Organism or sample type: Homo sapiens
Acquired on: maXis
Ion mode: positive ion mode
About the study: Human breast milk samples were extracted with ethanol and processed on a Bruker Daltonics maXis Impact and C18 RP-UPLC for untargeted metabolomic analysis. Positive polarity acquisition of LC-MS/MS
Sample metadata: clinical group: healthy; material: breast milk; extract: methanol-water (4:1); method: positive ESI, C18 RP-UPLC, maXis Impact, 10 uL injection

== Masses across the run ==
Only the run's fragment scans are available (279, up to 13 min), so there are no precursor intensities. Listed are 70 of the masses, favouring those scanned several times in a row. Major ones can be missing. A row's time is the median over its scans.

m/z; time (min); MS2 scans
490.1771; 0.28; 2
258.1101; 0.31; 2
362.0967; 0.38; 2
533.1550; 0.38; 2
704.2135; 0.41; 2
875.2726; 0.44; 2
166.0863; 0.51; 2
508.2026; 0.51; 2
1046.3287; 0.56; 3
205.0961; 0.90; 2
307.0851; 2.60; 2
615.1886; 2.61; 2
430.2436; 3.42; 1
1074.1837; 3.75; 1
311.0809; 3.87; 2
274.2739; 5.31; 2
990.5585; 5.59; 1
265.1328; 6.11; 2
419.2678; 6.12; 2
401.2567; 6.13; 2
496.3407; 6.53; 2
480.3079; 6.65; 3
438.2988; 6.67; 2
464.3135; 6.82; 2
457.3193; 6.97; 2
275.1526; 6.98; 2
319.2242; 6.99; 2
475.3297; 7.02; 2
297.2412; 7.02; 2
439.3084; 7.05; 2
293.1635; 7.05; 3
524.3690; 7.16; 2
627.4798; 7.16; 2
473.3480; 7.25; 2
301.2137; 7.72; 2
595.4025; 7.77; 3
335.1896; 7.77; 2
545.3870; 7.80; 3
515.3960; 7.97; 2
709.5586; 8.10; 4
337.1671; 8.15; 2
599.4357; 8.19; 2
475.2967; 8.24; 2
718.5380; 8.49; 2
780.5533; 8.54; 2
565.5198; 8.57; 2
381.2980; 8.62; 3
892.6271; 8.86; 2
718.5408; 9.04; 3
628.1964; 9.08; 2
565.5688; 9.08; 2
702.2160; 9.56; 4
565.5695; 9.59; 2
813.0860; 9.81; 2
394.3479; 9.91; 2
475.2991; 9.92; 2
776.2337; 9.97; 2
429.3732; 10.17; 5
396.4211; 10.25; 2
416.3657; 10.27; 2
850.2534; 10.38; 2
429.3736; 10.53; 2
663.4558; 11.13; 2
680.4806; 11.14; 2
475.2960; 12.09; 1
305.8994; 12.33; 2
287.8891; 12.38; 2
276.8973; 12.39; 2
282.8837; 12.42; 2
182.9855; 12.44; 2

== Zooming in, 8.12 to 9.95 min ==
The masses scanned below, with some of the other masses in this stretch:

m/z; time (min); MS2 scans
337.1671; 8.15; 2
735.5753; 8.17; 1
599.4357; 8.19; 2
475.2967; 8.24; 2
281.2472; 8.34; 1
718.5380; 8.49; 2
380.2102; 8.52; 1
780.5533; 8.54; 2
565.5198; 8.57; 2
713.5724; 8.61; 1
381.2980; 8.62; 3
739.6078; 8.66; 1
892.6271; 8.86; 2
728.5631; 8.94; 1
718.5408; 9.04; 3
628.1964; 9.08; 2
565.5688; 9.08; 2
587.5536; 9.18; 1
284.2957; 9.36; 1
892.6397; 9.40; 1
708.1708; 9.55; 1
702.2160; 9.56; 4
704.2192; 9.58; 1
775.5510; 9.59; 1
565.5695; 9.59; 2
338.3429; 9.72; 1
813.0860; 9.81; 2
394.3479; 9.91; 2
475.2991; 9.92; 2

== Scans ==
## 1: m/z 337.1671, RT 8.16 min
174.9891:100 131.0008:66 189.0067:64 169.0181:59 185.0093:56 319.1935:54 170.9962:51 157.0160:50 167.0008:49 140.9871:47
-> Reads as metal adduct ion. A better scan would help confirm this. Confidence 0.66.

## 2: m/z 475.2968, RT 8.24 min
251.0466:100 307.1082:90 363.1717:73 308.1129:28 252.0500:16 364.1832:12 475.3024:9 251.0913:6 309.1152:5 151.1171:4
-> Ion C28H44O4P+, likely [M+H]+ of C28H43O4P; structure open. Confidence 0.87. Likely class: Organic phosphoric acids and derivatives.
Assigned peaks:
475.3024 C28H44O4P+ (precursor)
363.1717 C20H28O4P+ loss of C8H16
307.1082 C16H20O4P+ loss of C12H24
251.0466 C12H12O4P+

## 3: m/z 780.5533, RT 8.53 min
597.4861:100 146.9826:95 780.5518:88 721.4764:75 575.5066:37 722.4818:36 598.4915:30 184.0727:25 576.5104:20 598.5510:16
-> A weak lead: PC 34:2, C42H80NO8P, [M+Na]+. Confidence 0.60.
Assigned peaks:
780.5518 C42H80NNaO8P+ (precursor)
721.4764 C39H71NaO8P+ loss of C3H9N
146.9826 C2H5NaO4P+

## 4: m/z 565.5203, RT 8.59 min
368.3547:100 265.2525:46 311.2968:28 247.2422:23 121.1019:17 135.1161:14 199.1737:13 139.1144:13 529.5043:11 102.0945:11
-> Tentative composition C36H69O4+.

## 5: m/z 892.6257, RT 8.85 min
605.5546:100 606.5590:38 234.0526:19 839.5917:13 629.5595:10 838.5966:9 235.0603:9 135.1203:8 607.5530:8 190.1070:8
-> Tentative composition C47H91NO12P+. Confidence 0.87.
Assigned peaks:
838.5966 C47H85NO9P+ loss of 3 H2O
605.5546 C39H73O4+
235.0603 C12H11O5+
234.0526 C8H13NO5P+
190.1070 C8H16NO4+

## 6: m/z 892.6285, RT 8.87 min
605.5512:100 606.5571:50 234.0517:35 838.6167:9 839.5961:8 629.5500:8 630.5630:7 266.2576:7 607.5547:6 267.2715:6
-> Tentative composition C47H91NO12P+. A better scan would help confirm this. Confidence 0.86.
Assigned peaks:
838.6167 C44H89NO11P+ loss of C3H2O
629.5500 C41H73O4+
606.5571 C35H77NO4P+
605.5512 C39H73O4+
234.0517 C8H13NO5P+

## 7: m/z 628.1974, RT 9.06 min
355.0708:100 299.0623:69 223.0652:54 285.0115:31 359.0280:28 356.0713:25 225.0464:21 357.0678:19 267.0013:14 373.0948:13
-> Reads as siloxane background ion. Confidence 0.95.

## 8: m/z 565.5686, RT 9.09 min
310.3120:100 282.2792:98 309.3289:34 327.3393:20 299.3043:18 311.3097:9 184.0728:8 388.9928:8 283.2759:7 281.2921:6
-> [M+H]+ of C36H72N2O2; probably N-[2-(hexadecanoylamino)ethyl]octadecanamide, CCCCCCCCCCCCCCCCCC(=O)NCCNC(=O)CCCCCCCCCCCCCCC or a near isomer. Confidence 0.74. Likely class: Fatty Acyls. A better scan would help confirm this.
Assigned peaks:
327.3393 C20H43N2O+
310.3120 C20H40NO+
299.3043 C18H39N2O+
283.2759 C17H35N2O+
282.2792 C18H36NO+

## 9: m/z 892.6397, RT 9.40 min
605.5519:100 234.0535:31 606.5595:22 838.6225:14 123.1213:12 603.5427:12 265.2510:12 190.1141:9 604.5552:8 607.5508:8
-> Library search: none. No confident formula.

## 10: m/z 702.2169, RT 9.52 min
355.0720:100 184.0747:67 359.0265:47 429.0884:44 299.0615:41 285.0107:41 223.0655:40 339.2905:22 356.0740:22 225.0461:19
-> Reads as siloxane background ion. Confidence 0.95.

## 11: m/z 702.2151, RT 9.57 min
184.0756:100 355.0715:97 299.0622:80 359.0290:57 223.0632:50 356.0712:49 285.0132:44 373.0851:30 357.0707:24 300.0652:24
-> Reads as siloxane background ion. Confidence 0.95.

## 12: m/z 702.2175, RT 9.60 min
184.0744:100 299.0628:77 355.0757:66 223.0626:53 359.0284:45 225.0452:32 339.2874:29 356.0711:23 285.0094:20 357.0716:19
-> Reads as siloxane background ion. Confidence 0.95.

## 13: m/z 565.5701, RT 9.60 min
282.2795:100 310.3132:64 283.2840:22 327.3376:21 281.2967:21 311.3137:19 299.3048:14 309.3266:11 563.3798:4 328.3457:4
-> Tentative composition C36H73N2O2+. This spectrum alone may not be enough to confirm it. Confidence 0.59.
Chance of each structure for C36H72N2O2 [M+H]+:
N-[2-(hexadecanoylamino)ethyl]octadecanamide, CCCCCCCCCCCCCCCCCC(=O)NCCNC(=O)CCCCCCCCCCCCCCC, p=8%
CCCCCCCCCCCCCCCC(=O)NCCN(CC)C(=O)CCCCCCCCCCCCCCC (in silico), p=4%
not listed, p=88%
Assigned peaks:
327.3376 C20H43N2O+
309.3266 C20H41N2+
299.3048 C18H39N2O+
282.2795 C18H36NO+
281.2967 C18H37N2+

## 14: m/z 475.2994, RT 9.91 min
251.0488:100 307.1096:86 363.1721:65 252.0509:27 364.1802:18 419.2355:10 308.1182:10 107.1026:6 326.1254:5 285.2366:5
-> Ion C28H44O4P+, likely [M+H]+ of C28H43O4P; structure open. Confidence 0.88. Likely class: Organic phosphoric acids and derivatives.
Assigned peaks:
419.2355 C24H36O4P+ loss of C4H8
364.1802 C20H29O4P+•
363.1721 C20H28O4P+ loss of C8H16
307.1096 C16H20O4P+ loss of C12H24

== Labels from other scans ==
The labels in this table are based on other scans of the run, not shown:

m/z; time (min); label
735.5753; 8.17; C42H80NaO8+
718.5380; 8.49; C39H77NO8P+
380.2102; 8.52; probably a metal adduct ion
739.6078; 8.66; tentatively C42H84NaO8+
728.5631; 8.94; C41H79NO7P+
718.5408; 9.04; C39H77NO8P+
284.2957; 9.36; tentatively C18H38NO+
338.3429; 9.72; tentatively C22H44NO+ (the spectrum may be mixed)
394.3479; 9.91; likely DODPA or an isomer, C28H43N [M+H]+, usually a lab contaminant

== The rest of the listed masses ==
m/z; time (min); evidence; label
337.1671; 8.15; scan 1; probably a metal adduct ion
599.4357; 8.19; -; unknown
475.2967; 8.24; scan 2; probably C28H43O4P [M+H]+
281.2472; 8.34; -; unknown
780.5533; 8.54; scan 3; tentatively PC 34:2, C42H80NO8P [M+Na]+
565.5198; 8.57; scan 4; tentatively C36H69O4+
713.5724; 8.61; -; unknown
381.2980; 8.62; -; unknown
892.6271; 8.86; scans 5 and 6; tentatively C47H91NO12P+
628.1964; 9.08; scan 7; probably a siloxane background ion
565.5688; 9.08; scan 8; likely N-[2-(hexadecanoylamino)ethyl]octadecanamide or an isomer, C36H72N2O2 [M+H]+, usually a lab contaminant
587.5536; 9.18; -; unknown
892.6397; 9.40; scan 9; unknown
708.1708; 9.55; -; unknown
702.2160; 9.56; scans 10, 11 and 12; probably a siloxane background ion
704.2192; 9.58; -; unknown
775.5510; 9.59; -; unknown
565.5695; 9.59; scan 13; tentatively C36H73N2O2+
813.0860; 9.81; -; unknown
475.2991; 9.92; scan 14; probably C28H43O4P [M+H]+